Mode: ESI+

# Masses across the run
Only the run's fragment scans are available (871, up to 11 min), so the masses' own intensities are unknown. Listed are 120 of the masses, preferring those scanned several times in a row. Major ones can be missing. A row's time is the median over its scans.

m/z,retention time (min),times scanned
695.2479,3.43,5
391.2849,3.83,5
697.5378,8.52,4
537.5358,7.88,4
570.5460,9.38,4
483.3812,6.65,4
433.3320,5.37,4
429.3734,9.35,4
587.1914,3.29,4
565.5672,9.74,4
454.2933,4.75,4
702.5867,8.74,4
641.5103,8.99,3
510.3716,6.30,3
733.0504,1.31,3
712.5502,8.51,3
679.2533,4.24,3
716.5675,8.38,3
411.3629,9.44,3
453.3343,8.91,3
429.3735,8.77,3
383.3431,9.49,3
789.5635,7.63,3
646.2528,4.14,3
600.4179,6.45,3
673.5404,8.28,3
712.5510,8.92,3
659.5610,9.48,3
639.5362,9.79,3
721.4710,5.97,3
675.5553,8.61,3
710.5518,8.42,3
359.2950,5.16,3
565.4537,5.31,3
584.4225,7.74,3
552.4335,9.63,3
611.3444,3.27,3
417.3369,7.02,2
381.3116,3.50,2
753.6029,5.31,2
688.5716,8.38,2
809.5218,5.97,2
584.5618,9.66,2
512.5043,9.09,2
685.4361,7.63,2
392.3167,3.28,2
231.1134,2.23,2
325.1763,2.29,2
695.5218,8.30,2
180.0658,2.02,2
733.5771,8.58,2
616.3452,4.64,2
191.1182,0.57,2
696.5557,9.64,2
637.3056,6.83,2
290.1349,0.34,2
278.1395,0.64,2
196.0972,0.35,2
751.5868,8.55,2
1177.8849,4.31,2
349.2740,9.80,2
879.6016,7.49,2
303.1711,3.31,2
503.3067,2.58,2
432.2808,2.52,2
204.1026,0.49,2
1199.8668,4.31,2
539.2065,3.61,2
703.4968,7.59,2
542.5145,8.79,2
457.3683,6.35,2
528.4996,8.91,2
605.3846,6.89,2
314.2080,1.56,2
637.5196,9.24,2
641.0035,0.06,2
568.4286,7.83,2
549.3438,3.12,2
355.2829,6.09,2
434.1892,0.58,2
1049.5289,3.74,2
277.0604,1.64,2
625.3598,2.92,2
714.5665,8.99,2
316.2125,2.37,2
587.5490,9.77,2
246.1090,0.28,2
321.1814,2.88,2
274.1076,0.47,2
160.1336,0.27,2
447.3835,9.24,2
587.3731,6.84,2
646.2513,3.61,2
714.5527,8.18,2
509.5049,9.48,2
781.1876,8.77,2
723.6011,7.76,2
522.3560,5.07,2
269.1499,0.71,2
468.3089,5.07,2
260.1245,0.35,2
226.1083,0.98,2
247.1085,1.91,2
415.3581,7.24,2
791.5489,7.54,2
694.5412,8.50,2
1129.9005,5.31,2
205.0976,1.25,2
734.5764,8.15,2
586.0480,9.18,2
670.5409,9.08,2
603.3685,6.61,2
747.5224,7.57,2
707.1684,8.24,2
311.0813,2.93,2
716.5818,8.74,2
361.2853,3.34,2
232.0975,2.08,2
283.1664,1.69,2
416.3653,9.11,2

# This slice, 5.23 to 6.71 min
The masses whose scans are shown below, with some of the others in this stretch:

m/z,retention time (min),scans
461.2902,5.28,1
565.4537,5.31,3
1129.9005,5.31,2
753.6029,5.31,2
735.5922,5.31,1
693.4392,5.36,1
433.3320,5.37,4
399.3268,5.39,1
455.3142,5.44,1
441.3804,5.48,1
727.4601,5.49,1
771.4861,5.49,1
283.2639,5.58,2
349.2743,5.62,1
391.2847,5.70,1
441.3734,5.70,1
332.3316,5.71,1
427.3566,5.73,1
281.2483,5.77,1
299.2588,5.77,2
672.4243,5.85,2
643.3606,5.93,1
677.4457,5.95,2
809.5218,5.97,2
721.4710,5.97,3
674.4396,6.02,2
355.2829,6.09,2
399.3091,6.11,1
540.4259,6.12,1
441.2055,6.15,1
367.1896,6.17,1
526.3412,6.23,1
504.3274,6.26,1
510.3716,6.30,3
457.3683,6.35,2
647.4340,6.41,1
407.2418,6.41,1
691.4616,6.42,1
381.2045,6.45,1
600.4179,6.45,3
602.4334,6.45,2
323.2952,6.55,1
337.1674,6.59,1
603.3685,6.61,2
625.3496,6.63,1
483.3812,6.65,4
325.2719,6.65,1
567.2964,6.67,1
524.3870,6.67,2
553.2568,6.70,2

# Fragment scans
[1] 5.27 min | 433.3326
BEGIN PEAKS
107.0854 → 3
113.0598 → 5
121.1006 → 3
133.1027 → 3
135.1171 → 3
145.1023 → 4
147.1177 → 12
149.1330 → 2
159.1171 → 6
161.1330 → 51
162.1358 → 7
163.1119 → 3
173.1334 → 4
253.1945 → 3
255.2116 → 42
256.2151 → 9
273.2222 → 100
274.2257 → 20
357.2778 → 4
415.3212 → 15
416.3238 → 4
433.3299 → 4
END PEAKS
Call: [M+H]+ of C27H44O4; a weak lead is Barbourgenin, CC1C2C(CC3C4CCC5CC(O)CCC5(C)C4CCC32C)OC12CCC(CO)CO2 or something close to it. Estimated probability 0.50.
Peaks:
  113.0598 C6H9O2+
  147.1177 C11H15+
  159.1171 C12H15+
  161.1330 C12H17+
  255.2116 C19H27+
  273.2222 C19H29O+
  415.3212 C27H43O3+ (H2O lost)
  433.3299 precursor

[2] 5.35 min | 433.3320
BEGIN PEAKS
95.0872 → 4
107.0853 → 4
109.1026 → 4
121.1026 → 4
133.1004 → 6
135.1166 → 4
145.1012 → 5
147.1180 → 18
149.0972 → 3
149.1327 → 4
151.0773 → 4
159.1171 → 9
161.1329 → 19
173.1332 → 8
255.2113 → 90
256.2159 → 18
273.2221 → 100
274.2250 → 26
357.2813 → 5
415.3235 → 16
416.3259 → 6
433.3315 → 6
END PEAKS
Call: [M+H]+ of C27H44O4; a weak lead is Barbourgenin, CC1C2C(CC3C4CCC5CC(O)CCC5(C)C4CCC32C)OC12CCC(CO)CO2 or something close to it. Estimated probability 0.50.
Peaks:
  107.0853 C8H11+
  121.1026 C9H13+
  135.1166 C10H15+
  145.1012 C11H13+
  147.1180 C11H15+
  159.1171 C12H15+
  161.1329 C12H17+
  173.1332 C13H17+
  255.2113 C19H27+
  273.2221 C19H29O+
  357.2813 C24H37O2+ (C3H8O2 lost)
  415.3235 C27H43O3+ (H2O lost)
  433.3315 precursor

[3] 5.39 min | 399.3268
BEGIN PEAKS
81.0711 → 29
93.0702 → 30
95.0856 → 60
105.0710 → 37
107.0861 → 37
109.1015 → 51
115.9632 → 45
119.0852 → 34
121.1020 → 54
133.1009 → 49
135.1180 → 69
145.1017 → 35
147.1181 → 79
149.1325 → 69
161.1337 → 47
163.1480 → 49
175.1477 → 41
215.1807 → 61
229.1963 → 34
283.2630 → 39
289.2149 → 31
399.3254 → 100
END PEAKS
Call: Likely formula C27H46O4 ([M+H-2H2O]+, ion C27H43O2+). Estimated probability 0.72.
Peaks:
  81.0711 C6H9+
  93.0702 C7H9+
  95.0856 C7H11+
  105.0710 C8H9+
  107.0861 C8H11+
  109.1015 C8H13+
  119.0852 C9H11+
  121.1020 C9H13+
  133.1009 C10H13+
  135.1180 C10H15+
  145.1017 C11H13+
  147.1181 C11H15+
  149.1325 C11H17+
  161.1337 C12H17+
  163.1480 C12H19+
  215.1807 C16H23+
  229.1963 C17H25+
  283.2630 C18H35O2+
  399.3254 precursor
Chance of each structure:
  3beta,7beta-Dihydroxy-5beta-cholestan-26-oic acid, CC(CCCC(C)C1CCC2C3C(O)CC4CC(O)CCC4(C)C3CCC12C)C(=O)O as [M+H-2H2O]+ (0.21)
  3-hydroxy-5-cholestenoic acid, CC(CCCC(C)C1CCC2C3CC=C4CC(O)CCC4(C)C3CCC12C)C(=O)O as [M+H-H2O]+ (0.20)
  something else (0.59)

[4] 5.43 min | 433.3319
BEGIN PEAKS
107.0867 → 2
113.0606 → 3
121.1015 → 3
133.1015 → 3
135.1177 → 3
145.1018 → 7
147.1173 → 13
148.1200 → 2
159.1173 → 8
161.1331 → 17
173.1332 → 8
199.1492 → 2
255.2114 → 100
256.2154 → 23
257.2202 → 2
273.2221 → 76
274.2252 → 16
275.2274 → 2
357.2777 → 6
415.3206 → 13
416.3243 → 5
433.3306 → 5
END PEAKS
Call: Composition C27H45O4+; not identified further. Estimated probability 1.00.
Peaks:
  145.1018 C11H13+
  147.1173 C11H15+
  159.1173 C12H15+
  161.1331 C12H17+
  173.1332 C13H17+
  255.2114 C19H27+
  273.2221 C19H29O+
  415.3206 C27H43O3+ (H2O lost)
  433.3306 precursor

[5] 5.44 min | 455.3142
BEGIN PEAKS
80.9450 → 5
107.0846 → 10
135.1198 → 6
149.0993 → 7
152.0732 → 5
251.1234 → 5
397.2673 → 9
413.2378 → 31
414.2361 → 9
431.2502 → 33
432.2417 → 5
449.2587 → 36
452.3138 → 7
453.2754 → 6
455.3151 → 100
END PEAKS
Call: Comes out with scan 1, and together they fit one molecule, C27H44O4, as [M+H]+ there and [M+Na]+ here. The ion is then C27H44NaO4+.

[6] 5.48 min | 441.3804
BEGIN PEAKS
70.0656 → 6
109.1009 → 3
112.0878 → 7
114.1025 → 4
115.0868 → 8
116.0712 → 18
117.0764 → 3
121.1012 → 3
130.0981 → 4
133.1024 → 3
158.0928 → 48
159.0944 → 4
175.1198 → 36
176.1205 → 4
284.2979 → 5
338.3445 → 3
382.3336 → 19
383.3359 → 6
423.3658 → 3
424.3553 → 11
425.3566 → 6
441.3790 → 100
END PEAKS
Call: C24H48N4O3, [M+H]+, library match (level 2). SMILES N(CCCC(NC(=O)CCCCCCCCCCCCCCCCC)C(=O)O)=C(N)N Chain isomers are possible.
Peaks:
  109.1009 C8H13+
  112.0878 C5H10N3+
  114.1025 C5H12N3+
  115.0868 C5H11N2O+
  116.0712 C5H10NO2+
  130.0981 C5H12N3O+
  133.1024 C10H13+
  158.0928 C6H12N3O2+
  175.1198 C6H15N4O2+
  382.3336 C23H44NO3+ (CH5N3 lost)
  424.3553 C24H46N3O3+ (NH3 lost)
  441.3790 precursor

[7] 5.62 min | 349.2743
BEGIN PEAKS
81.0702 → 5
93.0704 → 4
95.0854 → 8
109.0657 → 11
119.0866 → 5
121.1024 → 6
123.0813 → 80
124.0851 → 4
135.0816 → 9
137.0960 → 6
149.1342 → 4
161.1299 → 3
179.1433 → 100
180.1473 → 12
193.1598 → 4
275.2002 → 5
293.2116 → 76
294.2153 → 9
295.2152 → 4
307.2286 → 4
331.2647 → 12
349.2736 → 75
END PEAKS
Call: Composition C22H37O3+; not identified further. Estimated probability 0.99.
Peaks:
  81.0702 C6H9+
  95.0854 C7H11+
  109.0657 C7H9O+
  119.0866 C9H11+
  121.1024 C9H13+
  123.0813 C8H11O+
  135.0816 C9H11O+
  137.0960 C9H13O+
  179.1433 C12H19O+
  293.2116 C18H29O3+ (C4H8 lost)
  307.2286 C19H31O3+ (C3H6 lost)
  331.2647 C22H35O2+ (H2O lost)
  349.2736 precursor

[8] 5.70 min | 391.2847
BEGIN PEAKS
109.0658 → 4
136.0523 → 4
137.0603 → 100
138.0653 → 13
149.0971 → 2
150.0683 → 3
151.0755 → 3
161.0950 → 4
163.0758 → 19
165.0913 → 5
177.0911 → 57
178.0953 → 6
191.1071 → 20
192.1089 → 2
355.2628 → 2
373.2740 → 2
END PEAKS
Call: Composition C24H39O4+; not identified further. Estimated probability 0.99.
Peaks:
  109.0658 C7H9O+
  137.0603 C8H9O2+
  163.0758 C10H11O2+
  165.0913 C10H13O2+
  177.0911 C11H13O2+
  191.1071 C12H15O2+

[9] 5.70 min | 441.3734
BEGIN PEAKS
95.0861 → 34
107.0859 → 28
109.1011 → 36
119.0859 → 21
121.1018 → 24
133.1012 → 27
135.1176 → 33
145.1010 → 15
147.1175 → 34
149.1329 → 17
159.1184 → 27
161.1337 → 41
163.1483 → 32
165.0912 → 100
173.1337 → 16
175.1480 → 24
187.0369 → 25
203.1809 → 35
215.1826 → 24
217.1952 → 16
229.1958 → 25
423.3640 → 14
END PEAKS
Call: Composition C30H49O2+; not identified further. Estimated probability 1.00. Likely class: Prenol lipids.
Peaks:
  95.0861 C7H11+
  107.0859 C8H11+
  109.1011 C8H13+
  119.0859 C9H11+
  121.1018 C9H13+
  133.1012 C10H13+
  135.1176 C10H15+
  145.1010 C11H13+
  147.1175 C11H15+
  149.1329 C11H17+
  159.1184 C12H15+
  161.1337 C12H17+
  163.1483 C12H19+
  165.0912 C10H13O2+
  173.1337 C13H17+
  175.1480 C13H19+
  203.1809 C15H23+
  217.1952 C16H25+
  229.1958 C17H25+
  423.3640 C30H47O+ (H2O lost)

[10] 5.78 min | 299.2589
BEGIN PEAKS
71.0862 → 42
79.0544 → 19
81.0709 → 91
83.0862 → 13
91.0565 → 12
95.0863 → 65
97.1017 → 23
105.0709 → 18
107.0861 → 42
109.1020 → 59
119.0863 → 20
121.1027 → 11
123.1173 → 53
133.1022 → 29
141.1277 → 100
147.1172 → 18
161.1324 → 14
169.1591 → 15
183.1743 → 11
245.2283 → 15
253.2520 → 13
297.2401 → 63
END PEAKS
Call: Tentatively 10-Oxooctadecanoic acid, CCCCCCCCC(=O)CCCCCCCCC(=O)O (C18H34O3, [M+H]+). Estimated probability 0.65.
Peaks:
  71.0862 C5H11+
  79.0544 C6H7+
  81.0709 C6H9+
  83.0862 C6H11+
  95.0863 C7H11+
  97.1017 C7H13+
  105.0709 C8H9+
  107.0861 C8H11+
  109.1020 C8H13+
  119.0863 C9H11+
  123.1173 C9H15+
  133.1022 C10H13+
  141.1277 C9H17O+
  147.1172 C11H15+
  161.1324 C12H17+
  169.1591 C11H21O+
  183.1743 C12H23O+
Chance of each structure for C18H34O3 [M+H]+:
  10-Oxooctadecanoic acid, CCCCCCCCC(=O)CCCCCCCCC(=O)O (0.65)
  something else (0.35)

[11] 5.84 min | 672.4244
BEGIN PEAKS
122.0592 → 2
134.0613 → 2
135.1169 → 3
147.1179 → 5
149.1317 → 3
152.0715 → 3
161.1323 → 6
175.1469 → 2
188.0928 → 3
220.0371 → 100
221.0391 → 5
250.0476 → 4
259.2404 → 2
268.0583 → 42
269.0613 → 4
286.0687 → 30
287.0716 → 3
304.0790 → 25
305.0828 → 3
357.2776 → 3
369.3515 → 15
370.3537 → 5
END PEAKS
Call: Tentative composition C35H63NO9P+. Estimated probability 0.66.
Peaks:
  147.1179 C11H15+
  161.1323 C12H17+
  220.0371 C7H11NO5P+
  250.0476 C8H13NO6P+
  268.0583 C8H15NO7P+
  286.0687 C8H17NO8P+
  304.0790 C8H19NO9P+
  369.3515 C27H45+

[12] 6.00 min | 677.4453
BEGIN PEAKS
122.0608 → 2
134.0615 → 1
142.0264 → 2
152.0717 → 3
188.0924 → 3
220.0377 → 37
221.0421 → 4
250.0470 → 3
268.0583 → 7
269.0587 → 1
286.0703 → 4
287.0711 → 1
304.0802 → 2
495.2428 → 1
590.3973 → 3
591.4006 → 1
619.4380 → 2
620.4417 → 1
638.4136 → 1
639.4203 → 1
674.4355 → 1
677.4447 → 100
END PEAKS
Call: Small ions: 152.0717 C8H10NO2+, 122.0608 C7H8NO+. Formula: undetermined. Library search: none.

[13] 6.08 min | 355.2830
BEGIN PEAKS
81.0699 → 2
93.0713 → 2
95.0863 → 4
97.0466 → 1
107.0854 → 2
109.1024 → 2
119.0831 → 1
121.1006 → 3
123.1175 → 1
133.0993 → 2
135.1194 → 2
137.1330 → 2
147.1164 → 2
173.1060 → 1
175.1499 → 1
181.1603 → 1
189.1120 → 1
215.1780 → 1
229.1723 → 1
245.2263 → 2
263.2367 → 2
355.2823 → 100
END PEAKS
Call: Small ions: 137.1330 C10H17+, 123.1175 C9H15+, 107.0854 C8H11+, 95.0863 C7H11+, 81.0699 C6H9+. Formula: undetermined. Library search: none.

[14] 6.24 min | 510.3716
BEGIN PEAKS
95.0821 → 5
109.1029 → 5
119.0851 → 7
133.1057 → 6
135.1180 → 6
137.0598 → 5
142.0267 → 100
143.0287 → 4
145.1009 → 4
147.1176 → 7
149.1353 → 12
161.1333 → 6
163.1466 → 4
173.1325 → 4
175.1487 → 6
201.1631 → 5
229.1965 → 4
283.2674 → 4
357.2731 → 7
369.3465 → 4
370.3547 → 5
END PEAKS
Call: Tentative composition C29H53NO4P+. Estimated probability 0.72. Likely class: Steroids and steroid derivatives. A better scan would help confirm this.
Peaks:
  119.0851 C9H11+
  135.1180 C10H15+
  142.0267 C2H9NO4P+
  147.1176 C11H15+
  161.1333 C12H17+
  175.1487 C13H19+
Chance of each structure for C29H52NO4P [M+H]+:
  CC(C)CCCC(C)C1CCC2C3CC=C4CC(OP(=O)(O)OCCN)CCC4(C)C3CCC12C (0.14)
  something else (0.86)

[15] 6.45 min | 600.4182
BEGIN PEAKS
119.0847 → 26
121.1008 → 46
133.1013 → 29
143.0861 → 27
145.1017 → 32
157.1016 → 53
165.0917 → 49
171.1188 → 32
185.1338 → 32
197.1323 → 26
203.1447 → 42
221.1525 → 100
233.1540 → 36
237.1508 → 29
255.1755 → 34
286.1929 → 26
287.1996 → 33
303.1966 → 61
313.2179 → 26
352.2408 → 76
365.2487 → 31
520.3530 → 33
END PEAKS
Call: Small ions: 157.1016 C12H13+, 145.1017 C11H13+, 143.0861 C11H11+, 133.1013 C10H13+. Formula: undetermined. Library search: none.

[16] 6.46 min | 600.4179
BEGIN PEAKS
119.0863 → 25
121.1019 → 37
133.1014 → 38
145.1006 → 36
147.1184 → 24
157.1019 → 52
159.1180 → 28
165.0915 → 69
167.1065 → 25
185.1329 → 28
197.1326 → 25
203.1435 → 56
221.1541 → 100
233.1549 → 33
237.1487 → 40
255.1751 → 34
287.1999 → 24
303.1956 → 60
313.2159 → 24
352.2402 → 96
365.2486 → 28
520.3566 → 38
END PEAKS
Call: Small ions: 159.1180 C12H15+, 157.1019 C12H13+, 133.1014 C10H13+, 121.1019 C9H13+, 119.0863 C9H11+. Formula: undetermined. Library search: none.

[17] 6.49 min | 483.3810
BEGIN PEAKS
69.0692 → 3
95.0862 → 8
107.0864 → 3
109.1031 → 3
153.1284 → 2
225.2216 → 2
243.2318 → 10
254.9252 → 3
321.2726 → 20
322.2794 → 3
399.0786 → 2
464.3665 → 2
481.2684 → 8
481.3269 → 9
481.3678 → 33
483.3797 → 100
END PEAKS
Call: Small ions: 153.1284 C10H17O+, 107.0864 C8H11+, 95.0862 C7H11+. Formula: undetermined. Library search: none.

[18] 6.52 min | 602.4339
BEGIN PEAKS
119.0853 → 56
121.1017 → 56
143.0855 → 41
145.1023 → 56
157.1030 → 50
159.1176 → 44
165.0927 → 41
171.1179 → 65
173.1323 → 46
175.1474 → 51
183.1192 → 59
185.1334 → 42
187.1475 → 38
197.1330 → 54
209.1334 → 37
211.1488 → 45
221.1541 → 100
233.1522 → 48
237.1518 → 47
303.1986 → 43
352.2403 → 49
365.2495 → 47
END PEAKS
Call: Small ions: 171.1179 C13H15+, 159.1176 C12H15+, 145.1023 C11H13+, 143.0855 C11H11+, 121.1017 C9H13+, 119.0853 C9H11+. Formula: undetermined. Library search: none.

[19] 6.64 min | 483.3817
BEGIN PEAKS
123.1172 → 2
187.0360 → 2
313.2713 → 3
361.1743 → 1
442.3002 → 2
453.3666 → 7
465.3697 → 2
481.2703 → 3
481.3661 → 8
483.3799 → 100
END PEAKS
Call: Tentative composition C30H52NaO3+. A better scan would help confirm this.

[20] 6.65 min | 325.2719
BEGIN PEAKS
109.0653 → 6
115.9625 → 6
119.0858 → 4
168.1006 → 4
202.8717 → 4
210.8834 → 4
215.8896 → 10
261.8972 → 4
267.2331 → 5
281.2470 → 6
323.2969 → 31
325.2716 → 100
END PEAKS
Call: Small ions: 119.0858 C9H11+, 109.0653 C7H9O+. Formula: undetermined. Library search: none.

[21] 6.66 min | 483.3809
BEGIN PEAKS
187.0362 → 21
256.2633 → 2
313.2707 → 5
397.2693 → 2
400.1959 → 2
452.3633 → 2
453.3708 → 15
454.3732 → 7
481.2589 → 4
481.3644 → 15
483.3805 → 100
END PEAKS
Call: Tentative composition C30H52NaO3+. A better scan would help confirm this.

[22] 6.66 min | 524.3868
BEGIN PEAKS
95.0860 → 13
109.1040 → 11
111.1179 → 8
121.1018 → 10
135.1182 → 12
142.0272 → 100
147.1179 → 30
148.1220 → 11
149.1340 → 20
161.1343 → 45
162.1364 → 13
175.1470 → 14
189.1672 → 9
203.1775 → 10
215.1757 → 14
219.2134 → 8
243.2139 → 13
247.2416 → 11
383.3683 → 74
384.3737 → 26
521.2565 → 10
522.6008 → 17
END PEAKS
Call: Precursor loses C2H8NO4P to 383.3683. Small ions: 147.1179 C11H15+, 121.1018 C9H13+, 95.0860 C7H11+. Formula: undetermined. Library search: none.

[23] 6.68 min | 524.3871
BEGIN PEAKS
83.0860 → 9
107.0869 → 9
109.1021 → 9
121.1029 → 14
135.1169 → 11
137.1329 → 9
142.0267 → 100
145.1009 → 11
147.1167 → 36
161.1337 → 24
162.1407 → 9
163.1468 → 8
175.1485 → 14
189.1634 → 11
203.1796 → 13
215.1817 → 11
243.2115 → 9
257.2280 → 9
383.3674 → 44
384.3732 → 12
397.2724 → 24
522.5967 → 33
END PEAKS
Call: Likely formula C30H54NO4P ([M+H]+, ion C30H55NO4P+). Estimated probability 0.79. Likely class: Steroids and steroid derivatives.
Peaks:
  83.0860 C6H11+
  109.1021 C8H13+
  135.1169 C10H15+
  137.1329 C10H17+
  142.0267 C2H9NO4P+
  145.1009 C11H13+
  147.1167 C11H15+
  161.1337 C12H17+
  175.1485 C13H19+
  203.1796 C15H23+
  243.2115 C18H27+
  257.2280 C19H29+
  383.3674 C28H47+
Chance of each structure for C30H54NO4P [M+H]+:
  CC(C)C(C)CCC(C)C1CCC2C3CC=C4CC(OP(=O)(O)OCCN)CCC4(C)C3CCC12C (in silico) (0.15)
  something else (0.85)

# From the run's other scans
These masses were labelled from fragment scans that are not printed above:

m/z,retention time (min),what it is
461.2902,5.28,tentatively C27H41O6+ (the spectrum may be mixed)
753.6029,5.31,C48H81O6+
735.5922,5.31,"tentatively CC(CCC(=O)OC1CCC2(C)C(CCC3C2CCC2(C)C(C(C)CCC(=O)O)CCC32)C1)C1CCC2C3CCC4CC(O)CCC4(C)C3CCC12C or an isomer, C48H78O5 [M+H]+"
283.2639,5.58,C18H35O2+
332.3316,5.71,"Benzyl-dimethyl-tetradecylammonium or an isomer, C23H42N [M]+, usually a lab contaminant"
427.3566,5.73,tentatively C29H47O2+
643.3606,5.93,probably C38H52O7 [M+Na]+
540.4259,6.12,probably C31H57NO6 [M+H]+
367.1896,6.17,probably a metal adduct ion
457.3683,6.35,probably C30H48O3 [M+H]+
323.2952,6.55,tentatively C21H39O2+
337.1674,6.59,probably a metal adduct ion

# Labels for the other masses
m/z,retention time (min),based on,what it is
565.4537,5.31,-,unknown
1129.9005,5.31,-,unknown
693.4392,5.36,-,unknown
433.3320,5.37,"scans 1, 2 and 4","tentatively Barbourgenin or an isomer, C27H44O4 [M+H]+"
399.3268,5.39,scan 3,probably C27H46O4 [M+H-2H2O]+
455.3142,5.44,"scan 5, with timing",probably [M+Na]+ of the molecule that gives 433.3320 (tentatively Barbourgenin or an isomer)
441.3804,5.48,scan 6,"putatively CCCCCCCCCCCCCCCCCC(=O)NC(CCCN=C(N)N)C(=O)O or an isomer, C24H48N4O3 [M+H]+"
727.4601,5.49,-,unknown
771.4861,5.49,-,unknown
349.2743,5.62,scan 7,C22H37O3+
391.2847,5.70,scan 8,C24H39O4+
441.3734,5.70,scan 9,C30H49O2+
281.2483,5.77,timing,probably [M+H-H2O]+ of the molecule that gives 299.2588 (tentatively 10-Oxooctadecanoic acid)
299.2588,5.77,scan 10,"tentatively 10-Oxooctadecanoic acid, C18H34O3 [M+H]+"
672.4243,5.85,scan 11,tentatively C35H63NO9P+
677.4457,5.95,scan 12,unknown
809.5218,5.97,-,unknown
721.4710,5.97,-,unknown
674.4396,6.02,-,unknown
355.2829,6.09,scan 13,unknown
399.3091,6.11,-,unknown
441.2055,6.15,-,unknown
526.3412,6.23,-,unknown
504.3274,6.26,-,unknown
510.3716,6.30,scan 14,tentatively C29H53NO4P+
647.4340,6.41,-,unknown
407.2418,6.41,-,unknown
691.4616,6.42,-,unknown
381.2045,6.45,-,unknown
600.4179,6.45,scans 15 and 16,unknown
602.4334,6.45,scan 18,unknown
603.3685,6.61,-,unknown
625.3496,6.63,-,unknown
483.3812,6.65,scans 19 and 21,tentatively C30H52NaO3+
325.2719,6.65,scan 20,unknown
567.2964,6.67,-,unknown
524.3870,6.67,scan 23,probably C30H54NO4P [M+H]+
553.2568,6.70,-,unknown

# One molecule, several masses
- At 5.37 min, 2 masses probably come from one molecule, tentatively Barbourgenin or an isomer (C27H44O4): 433.3320 [M+H]+ and 455.3142 [M+Na]+.
- At 5.77 min, 2 masses probably come from one molecule, tentatively 10-Oxooctadecanoic acid (C18H34O3): 299.2588 [M+H]+ and 281.2483 [M+H-H2O]+.